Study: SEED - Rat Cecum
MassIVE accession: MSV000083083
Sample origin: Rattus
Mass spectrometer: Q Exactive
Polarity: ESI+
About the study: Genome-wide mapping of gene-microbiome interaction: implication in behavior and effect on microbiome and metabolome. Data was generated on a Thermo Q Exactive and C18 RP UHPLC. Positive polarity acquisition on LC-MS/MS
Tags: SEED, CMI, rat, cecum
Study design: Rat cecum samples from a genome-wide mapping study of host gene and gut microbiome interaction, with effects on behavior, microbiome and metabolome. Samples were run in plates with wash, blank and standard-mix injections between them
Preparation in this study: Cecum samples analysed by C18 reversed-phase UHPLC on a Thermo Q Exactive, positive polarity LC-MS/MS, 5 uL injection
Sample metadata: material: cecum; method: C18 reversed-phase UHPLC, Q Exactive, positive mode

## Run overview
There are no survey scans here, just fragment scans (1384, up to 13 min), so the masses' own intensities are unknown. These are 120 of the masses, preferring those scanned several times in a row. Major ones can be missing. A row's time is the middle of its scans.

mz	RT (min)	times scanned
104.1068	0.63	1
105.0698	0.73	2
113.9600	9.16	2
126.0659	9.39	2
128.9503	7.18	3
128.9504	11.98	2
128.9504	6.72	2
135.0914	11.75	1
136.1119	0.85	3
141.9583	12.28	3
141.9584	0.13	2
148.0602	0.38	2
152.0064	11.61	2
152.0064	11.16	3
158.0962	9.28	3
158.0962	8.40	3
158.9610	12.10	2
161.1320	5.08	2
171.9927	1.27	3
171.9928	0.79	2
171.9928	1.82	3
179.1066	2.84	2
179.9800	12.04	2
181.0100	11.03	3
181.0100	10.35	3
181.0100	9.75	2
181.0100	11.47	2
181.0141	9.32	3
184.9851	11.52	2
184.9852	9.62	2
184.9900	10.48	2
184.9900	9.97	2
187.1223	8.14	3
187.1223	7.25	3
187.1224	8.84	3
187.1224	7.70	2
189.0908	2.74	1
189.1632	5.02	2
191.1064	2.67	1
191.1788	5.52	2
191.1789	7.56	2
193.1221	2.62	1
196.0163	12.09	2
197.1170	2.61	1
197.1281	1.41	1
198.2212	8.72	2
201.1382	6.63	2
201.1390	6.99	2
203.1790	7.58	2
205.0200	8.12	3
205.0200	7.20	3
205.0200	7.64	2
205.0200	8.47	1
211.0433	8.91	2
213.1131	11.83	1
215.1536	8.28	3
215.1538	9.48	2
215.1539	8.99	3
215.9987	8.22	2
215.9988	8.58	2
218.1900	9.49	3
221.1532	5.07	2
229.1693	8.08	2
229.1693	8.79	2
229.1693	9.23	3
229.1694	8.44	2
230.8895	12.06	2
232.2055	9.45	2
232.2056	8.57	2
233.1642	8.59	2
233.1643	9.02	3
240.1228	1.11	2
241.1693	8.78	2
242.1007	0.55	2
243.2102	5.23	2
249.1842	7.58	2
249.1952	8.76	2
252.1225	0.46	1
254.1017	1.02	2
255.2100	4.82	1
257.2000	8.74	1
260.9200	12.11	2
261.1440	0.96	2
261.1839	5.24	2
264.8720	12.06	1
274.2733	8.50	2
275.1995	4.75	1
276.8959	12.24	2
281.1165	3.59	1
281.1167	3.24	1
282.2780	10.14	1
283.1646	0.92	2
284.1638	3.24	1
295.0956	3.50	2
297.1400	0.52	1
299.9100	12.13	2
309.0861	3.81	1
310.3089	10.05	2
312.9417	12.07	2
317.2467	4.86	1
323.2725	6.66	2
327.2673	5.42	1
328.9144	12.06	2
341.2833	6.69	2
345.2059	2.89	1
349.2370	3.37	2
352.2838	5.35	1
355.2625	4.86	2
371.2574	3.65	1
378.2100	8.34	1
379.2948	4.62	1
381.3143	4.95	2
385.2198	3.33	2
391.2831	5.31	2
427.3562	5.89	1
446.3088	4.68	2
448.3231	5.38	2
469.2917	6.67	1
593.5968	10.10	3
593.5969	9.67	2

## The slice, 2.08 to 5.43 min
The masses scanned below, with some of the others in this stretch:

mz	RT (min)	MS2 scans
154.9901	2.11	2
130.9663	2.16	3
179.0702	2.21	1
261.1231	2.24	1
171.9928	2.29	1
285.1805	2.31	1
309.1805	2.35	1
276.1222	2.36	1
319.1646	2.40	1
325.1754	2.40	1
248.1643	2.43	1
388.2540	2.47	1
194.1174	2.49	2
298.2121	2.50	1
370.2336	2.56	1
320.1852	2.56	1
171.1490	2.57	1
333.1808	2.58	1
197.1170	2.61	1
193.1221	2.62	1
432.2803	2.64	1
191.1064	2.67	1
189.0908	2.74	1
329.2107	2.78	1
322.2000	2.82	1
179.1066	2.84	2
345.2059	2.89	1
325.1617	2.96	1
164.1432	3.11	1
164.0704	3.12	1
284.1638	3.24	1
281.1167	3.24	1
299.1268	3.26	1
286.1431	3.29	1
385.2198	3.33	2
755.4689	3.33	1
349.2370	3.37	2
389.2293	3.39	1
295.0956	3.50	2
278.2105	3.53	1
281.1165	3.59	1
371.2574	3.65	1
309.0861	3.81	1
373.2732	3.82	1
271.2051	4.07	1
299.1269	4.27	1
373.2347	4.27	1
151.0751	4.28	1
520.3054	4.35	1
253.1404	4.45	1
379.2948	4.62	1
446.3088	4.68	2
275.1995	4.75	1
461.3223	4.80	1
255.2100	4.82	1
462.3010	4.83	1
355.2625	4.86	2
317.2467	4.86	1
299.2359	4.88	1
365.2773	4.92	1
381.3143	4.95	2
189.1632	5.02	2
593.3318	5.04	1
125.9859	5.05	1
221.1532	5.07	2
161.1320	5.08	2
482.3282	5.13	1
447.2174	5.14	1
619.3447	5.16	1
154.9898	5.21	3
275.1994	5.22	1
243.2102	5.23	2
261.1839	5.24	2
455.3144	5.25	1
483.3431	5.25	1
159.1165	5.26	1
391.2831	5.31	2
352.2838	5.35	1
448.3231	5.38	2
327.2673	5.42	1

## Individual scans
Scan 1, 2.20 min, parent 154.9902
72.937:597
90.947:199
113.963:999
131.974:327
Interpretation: Reads as inorganic or metal-containing ion.

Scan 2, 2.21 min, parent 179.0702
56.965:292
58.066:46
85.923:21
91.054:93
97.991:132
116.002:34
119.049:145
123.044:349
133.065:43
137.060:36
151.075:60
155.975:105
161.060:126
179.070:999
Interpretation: Likely formula C10H10O3 ([M+H]+, ion C10H11O3+).
Annotated peaks:
- m/z 91.054 C7H7+
- m/z 119.049 C8H7O+
- m/z 123.044 C7H7O2+
- m/z 133.065 C9H9O+
- m/z 137.060 C8H9O2+
- m/z 151.075 C9H11O2+
- m/z 161.060 C10H9O2+
- m/z 179.070 precursor
Chance of each structure for C10H10O3 [M+H]+:
- 5,6-dihydroxy-2-methyl-2,3-dihydroinden-1-one, CC1Cc2cc(O)c(O)cc2C1=O (0.09)
- Coniferyl aldehyde, COc1cc(C=CC=O)ccc1O (0.05)
- not listed (0.86)

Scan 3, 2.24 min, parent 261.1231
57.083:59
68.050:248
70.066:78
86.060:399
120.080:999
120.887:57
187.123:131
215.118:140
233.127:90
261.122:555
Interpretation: [M+H]+ of C14H16N2O3; probably cyclo(-L-Phe-D-6-Hyp), O=C1C(Cc2ccccc2)N=C(O)C2(O)CCCN12 or a near isomer.
Annotated peaks:
- m/z 68.050 C4H6N+
- m/z 70.066 C4H8N+
- m/z 86.060 C4H8NO+
- m/z 120.080 C8H10N+
- m/z 187.123 C12H15N2+
- m/z 215.118 C13H15N2O+
- m/z 233.127 C13H17N2O2+
- m/z 261.122 precursor

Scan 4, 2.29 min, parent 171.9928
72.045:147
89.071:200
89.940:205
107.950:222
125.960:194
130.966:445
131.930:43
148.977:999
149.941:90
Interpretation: Reads as inorganic or metal-containing ion.

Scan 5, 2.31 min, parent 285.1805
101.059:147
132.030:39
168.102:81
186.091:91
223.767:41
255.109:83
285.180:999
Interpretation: Likely formula C14H24N2O4 ([M+H]+, ion C14H25N2O4+). A better scan would help confirm this.
Annotated peaks:
- m/z 101.059 C5H9O2+
- m/z 168.102 C9H14NO2+
- m/z 186.091 C12H12NO+
- m/z 285.180 precursor

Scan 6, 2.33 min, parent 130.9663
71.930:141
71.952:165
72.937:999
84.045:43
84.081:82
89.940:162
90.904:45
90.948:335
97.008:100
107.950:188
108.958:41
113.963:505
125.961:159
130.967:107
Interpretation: Reads as inorganic or metal-containing ion.

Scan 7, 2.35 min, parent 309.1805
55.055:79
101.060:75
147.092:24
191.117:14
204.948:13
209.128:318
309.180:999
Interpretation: Tentative composition C16H25N2O4+.
Annotated peaks:
- m/z 55.055 C4H7+
- m/z 101.060 C5H9O2+
- m/z 147.092 C9H11N2+
- m/z 191.117 C11H15N2O+
- m/z 209.128 C11H17N2O2+
- m/z 309.180 precursor

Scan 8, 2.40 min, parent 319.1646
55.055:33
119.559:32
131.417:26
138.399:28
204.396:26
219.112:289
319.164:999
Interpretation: Likely formula C17H22N2O4 ([M+H]+, ion C17H23N2O4+). A better scan would help confirm this.
Annotated peaks:
- m/z 55.055 C4H7+
- m/z 219.112 C12H15N2O2+
- m/z 319.164 precursor

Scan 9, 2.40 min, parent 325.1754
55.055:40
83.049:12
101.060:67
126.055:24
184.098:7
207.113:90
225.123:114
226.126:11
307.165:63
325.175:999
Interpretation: Tentative composition C16H25N2O5+. A better scan would help confirm this.
Annotated peaks:
- m/z 55.055 C4H7+
- m/z 83.049 C5H7O+
- m/z 101.060 C5H9O2+
- m/z 126.055 C6H8NO2+
- m/z 207.113 C11H15N2O2+
- m/z 225.123 C11H17N2O3+
- m/z 307.165 C16H23N2O4+
- m/z 325.175 precursor

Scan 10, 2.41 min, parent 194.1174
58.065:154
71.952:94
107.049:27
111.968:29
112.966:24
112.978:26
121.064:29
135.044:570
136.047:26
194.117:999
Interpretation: Likely formula C11H16NO2 ([M]+, ion C11H16NO2+).
Annotated peaks:
- m/z 58.065 C3H8N+
- m/z 107.049 C7H7O+
- m/z 121.064 C8H9O+
- m/z 135.044 C8H7O2+
- m/z 194.117 precursor
Chance of each structure for C11H16NO2 [M]+:
- (4-carboxyphenyl)methyl-trimethylazanium, C[N+](C)(C)Cc1ccc(C(=O)O)cc1 (0.48)
- (3-carboxyphenyl)methyl-trimethylazanium, C[N+](C)(C)Cc1cccc(C(=O)O)c1 (0.03)
- not listed (0.49)

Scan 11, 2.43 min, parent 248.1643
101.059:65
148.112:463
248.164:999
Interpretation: Tentative composition C15H22NO2+.
Annotated peaks:
- m/z 101.059 C5H9O2+
- m/z 148.112 C10H14N+
- m/z 248.164 precursor

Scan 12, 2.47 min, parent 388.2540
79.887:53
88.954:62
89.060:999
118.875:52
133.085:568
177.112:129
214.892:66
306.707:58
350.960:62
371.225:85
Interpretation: Likely Octaethylene glycol, OCCOCCOCCOCCOCCOCCOCCOCCO (C16H34O9, [M+NH4]+).
Annotated peaks:
- m/z 89.060 C4H9O2+ (piece *CCOCCO)
- m/z 133.085 C6H13O3+ (piece *CCOCCOCCO)
- m/z 177.112 C8H17O4+ (piece *CCOCCOCCOCCO)
- m/z 371.225 C16H35O9+
Chance of each structure for C16H34O9 [M+NH4]+:
- Octaethylene glycol, OCCOCCOCCOCCOCCOCCOCCOCCO (0.89)
- not listed (0.11)

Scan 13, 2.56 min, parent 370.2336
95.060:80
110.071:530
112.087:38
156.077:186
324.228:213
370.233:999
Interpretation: Tentative composition C18H32N3O5+.
Annotated peaks:
- m/z 95.060 C5H7N2+
- m/z 110.071 C5H8N3+
- m/z 112.087 C5H10N3+
- m/z 156.077 C6H10N3O2+
- m/z 324.228 C17H30N3O3+
- m/z 370.233 precursor

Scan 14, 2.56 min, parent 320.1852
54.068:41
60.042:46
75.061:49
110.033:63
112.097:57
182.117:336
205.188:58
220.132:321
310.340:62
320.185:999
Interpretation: Tentative composition C18H26NO4+.
Annotated peaks:
- m/z 182.117 C10H16NO2+
- m/z 220.132 C13H18NO2+
- m/z 320.185 precursor
Chance of each structure for C18H25NO4 [M+H]+:
- Cc1ccc(CC2(C(=O)O)CCCN2C(=O)OC(C)(C)C)cc1 (0.11)
- not listed (0.89)

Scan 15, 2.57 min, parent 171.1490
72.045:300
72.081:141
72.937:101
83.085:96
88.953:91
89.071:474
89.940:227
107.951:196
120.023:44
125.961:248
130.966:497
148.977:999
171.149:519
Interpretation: Tentative composition C9H19N2O+. Much of the strong signal is not assigned to this ion.

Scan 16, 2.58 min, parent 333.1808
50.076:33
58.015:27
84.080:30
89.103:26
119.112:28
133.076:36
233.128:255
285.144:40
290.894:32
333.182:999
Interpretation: Tentative composition C18H25N2O4+. A better scan would help confirm this.
Annotated peaks:
- m/z 84.080 C5H10N+
- m/z 133.076 C8H9N2+
- m/z 233.128 C13H17N2O2+
- m/z 333.182 precursor

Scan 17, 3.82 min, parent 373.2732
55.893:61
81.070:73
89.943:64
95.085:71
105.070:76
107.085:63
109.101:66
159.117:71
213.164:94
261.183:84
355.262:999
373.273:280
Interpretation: The ion is C24H37O3+.
Annotated peaks:
- m/z 81.070 C6H9+
- m/z 95.085 C7H11+
- m/z 105.070 C8H9+
- m/z 107.085 C8H11+
- m/z 109.101 C8H13+
- m/z 159.117 C12H15+
- m/z 213.164 C16H21+
- m/z 261.183 C17H25O2+
- m/z 355.262 C24H35O2+
- m/z 373.273 precursor

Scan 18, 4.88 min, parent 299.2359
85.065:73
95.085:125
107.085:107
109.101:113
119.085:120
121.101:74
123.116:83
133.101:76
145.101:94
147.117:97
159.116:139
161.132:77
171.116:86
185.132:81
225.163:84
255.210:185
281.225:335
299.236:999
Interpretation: [M+H-H2O]+, C21H32O2, CC(=O)C1CCC2C3CC=C4CC(O)CCC4(C)C3CCC12C, pregnenolone [level 2].
Annotated peaks:
- m/z 85.065 C5H9O+
- m/z 95.085 C7H11+
- m/z 107.085 C8H11+
- m/z 109.101 C8H13+
- m/z 119.085 C9H11+
- m/z 121.101 C9H13+
- m/z 123.116 C9H15+
- m/z 133.101 C10H13+
- m/z 145.101 C11H13+
- m/z 147.117 C11H15+
- m/z 159.116 C12H15+
- m/z 161.132 C12H17+
- m/z 171.116 C13H15+
- m/z 185.132 C14H17+
- m/z 225.163 C17H21+
- m/z 255.210 C19H27+
- m/z 281.225 C21H29+
- m/z 299.236 precursor

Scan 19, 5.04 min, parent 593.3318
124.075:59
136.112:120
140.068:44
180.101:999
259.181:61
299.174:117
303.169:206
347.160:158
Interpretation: Tentatively Urobilinogen, CCC1=C(C)C(Cc2[nH]c(Cc3[nH]c(CC4NC(=O)C(C)=C4CC)c(C)c3CCC(=O)O)c(CCC(=O)O)c2C)NC1=O (C33H44N4O6, [M+H]+). Likely class: Tetrapyrroles and derivatives.
Annotated peaks:
- m/z 124.075 C7H10NO+
- m/z 136.112 C9H14N+
- m/z 180.101 C10H14NO2+
- m/z 259.181 C16H23N2O+
- m/z 299.174 C18H23N2O2+
- m/z 303.169 C17H23N2O3+
- m/z 347.160 C18H23N2O5+
Chance of each structure for C33H44N4O6 [M+H]+:
- Urobilinogen, CCC1=C(C)C(Cc2[nH]c(Cc3[nH]c(CC4NC(=O)C(C)=C4CC)c(C)c3CCC(=O)O)c(CCC(=O)O)c2C)NC1=O (0.59)
- CCC1=C(C)C(Cc2[nH]c(Cc3[nH]c(CC4NC(=O)C(CC)=C4C)c(C)c3CCC(=O)O)c(CCC(=O)O)c2C)NC1=O (0.08)
- not listed (0.33)

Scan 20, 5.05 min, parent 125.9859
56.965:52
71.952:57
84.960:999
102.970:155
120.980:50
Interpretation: Likely calcium adduct ion: CaC3H4NO2+.

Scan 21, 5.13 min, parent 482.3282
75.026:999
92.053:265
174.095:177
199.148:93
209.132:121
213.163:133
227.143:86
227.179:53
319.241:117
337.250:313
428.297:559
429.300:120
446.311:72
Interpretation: Likely formula C27H47NO4S ([M+H]+, ion C27H48NO4S+).
Annotated peaks:
- m/z 75.026 C3H7S+
- m/z 92.053 C3H10NS+
- m/z 174.095 C8H16NOS+
- m/z 199.148 C15H19+
- m/z 209.132 C16H17+
- m/z 213.163 C16H21+
- m/z 227.143 C16H19O+
- m/z 227.179 C17H23+
- m/z 319.241 C24H31+
- m/z 428.297 C27H42NOS+
Chance of each structure for C27H47NO4S [M+H]+:
- CSCCNC(=O)CCC(C)C1CCC2C3C(O)CC4CC(O)CCC4(C)C3CC(O)C12C (0.45)
- CSCCNC(=O)CCC(C)C1CCC2C3C(O)C(O)C4CC(O)CCC4(C)C3CCC12C (0.14)
- CSCCNC(=O)CCC(C)C1C(O)CC2C3C(O)CC4CC(O)CCC4(C)C3CCC21C (in silico) (0.03)
- not listed (0.38)

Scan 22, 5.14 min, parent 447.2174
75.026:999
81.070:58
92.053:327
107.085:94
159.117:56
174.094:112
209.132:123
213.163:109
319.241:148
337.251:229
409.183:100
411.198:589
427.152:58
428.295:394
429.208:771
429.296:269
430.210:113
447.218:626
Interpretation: Mass differences fit H2O to 429.208, 2 H2O to 411.198. Low-mass fragments fit 159.117 C12H15+, 107.085 C8H11+, 81.070 C6H9+.

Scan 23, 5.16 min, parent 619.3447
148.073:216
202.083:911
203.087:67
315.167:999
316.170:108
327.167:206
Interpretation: Likely Stercobilinogen, CCC1C(=O)NC(Cc2[nH]c(Cc3[nH]c(CC4NC(=O)C(C)C4CC)c(C)c3CCC(=O)O)c(CCC(=O)O)c2C)C1C (C33H48N4O6, [M+Na]+).
Annotated peaks:
- m/z 148.073 C7H11NNaO+
- m/z 202.083 C10H13NNaO2+
- m/z 327.167 C17H24N2NaO3+
Chance of each structure for C33H48N4O6 [M+Na]+:
- Stercobilinogen, CCC1C(=O)NC(Cc2[nH]c(Cc3[nH]c(CC4NC(=O)C(C)C4CC)c(C)c3CCC(=O)O)c(CCC(=O)O)c2C)C1C (0.77)
- not listed (0.23)

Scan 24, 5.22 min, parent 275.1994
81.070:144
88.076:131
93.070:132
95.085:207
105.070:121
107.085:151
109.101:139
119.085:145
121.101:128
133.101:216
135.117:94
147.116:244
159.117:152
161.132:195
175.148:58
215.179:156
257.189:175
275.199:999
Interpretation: Mass differences fit H2O to 257.189, C2H4O2 to 215.179. Low-mass fragments fit 161.132 C12H17+, 159.117 C12H15+, 147.116 C11H15+, 135.117 C10H15+, 133.101 C10H13+, 121.101 C9H13+, 119.085 C9H11+, 109.101 C8H13+, 107.085 C8H11+, 105.070 C8H9+, 95.085 C7H11+, 93.070 C7H9+, 81.070 C6H9+.

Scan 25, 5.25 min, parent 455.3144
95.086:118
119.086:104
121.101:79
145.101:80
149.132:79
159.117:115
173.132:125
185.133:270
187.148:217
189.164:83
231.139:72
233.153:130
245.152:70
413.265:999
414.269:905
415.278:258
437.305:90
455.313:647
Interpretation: The ion is C29H43O4+. A better scan would help confirm this.

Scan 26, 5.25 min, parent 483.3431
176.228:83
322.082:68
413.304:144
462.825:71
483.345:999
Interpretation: Tentative composition C29H48NaO4+.

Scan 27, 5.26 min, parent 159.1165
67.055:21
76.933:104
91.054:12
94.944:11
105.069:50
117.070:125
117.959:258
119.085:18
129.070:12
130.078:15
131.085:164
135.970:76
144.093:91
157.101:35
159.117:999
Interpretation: The ion is C12H15+. A better scan would help confirm this.

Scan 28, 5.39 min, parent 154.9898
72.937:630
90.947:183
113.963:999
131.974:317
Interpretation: Reads as inorganic or metal-containing ion.

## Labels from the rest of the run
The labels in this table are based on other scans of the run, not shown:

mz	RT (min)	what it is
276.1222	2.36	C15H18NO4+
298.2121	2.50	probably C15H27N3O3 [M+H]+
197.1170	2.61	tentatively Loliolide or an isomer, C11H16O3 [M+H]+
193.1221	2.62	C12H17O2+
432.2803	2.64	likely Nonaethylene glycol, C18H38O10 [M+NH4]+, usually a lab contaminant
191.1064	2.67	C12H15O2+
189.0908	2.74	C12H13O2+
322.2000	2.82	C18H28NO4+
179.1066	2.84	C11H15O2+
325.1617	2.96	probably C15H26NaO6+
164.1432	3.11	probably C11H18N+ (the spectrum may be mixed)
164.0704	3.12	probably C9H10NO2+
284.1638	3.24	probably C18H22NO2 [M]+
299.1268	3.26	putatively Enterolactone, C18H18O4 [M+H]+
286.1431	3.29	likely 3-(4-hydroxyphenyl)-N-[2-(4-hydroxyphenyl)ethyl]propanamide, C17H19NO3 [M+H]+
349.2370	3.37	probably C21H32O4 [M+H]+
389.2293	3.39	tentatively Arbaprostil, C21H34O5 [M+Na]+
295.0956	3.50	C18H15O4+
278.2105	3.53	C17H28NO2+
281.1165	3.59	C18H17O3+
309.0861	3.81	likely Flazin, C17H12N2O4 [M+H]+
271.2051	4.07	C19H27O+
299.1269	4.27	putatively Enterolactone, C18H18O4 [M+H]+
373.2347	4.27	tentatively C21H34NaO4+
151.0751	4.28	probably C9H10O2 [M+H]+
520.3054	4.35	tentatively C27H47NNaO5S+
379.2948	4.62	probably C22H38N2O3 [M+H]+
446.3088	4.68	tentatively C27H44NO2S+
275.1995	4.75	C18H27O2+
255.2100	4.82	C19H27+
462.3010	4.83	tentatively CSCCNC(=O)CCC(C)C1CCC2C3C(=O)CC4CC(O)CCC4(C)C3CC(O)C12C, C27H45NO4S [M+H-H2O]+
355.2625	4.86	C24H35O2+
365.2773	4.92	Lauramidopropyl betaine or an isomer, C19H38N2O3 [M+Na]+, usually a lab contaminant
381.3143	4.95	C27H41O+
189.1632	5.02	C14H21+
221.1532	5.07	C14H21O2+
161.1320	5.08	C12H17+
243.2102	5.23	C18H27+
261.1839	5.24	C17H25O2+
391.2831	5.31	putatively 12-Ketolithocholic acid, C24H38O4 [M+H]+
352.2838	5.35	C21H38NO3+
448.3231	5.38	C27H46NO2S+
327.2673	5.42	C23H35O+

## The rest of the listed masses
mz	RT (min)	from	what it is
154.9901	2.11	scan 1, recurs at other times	probably an inorganic or metal-containing ion (perhaps background, or a peak's tail)
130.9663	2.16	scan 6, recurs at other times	probably an inorganic or metal-containing ion (perhaps background, or a peak's tail)
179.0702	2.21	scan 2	probably C10H10O3 [M+H]+
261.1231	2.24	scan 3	likely cyclo(-L-Phe-D-6-Hyp) or an isomer, C14H16N2O3 [M+H]+
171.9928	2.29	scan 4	probably an inorganic or metal-containing ion
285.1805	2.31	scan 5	probably C14H24N2O4 [M+H]+
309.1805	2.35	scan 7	tentatively C16H25N2O4+
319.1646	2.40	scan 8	probably C17H22N2O4 [M+H]+
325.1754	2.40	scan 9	tentatively C16H25N2O5+
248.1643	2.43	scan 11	tentatively C15H22NO2+
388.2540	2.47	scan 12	likely Octaethylene glycol, C16H34O9 [M+NH4]+, usually a lab contaminant
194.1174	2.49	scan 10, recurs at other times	probably C11H16NO2 [M]+ (perhaps background, or a peak's tail)
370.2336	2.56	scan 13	tentatively C18H32N3O5+
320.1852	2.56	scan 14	tentatively C18H26NO4+
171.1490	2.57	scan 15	tentatively C9H19N2O+ (the spectrum may be mixed)
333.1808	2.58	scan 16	tentatively C18H25N2O4+
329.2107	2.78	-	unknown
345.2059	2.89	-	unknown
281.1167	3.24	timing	probably [M+H-H2O]+ of the molecule that gives 299.1268 (putatively Enterolactone)
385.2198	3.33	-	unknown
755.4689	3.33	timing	probably [2M+Na]+ of the molecule that gives 389.2293 (tentatively Arbaprostil)
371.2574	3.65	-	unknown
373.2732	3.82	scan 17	C24H37O3+
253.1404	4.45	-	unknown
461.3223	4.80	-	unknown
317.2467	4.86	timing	probably [M+H]+ of the molecule that gives 299.2359 (putatively pregnenolone)
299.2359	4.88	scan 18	putatively pregnenolone, C21H32O2 [M+H-H2O]+
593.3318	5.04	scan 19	tentatively Urobilinogen, C33H44N4O6 [M+H]+
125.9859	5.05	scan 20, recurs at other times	probably a calcium adduct ion (perhaps background, or a peak's tail)
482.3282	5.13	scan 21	probably C27H47NO4S [M+H]+
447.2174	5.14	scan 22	unknown
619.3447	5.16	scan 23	likely Stercobilinogen, C33H48N4O6 [M+Na]+
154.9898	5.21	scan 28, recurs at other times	probably an inorganic or metal-containing ion (perhaps background, or a peak's tail)
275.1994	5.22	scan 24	unknown
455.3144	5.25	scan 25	probably C29H43O4+
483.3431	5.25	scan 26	tentatively C29H48NaO4+
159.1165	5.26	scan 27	probably C12H15+

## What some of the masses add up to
- At 3.26 min, 2 masses probably come from one molecule, putatively Enterolactone (C18H18O4): 299.1268 [M+H]+ and 281.1167 [M+H-H2O]+.
- At 3.39 min, 2 masses probably come from one molecule, tentatively Arbaprostil (C21H34O5): 389.2293 [M+Na]+ and 755.4689 [2M+Na]+.
- At 4.88 min, 2 masses probably come from one molecule, putatively pregnenolone (C21H32O2): 299.2359 [M+H-H2O]+ and 317.2467 [M+H]+.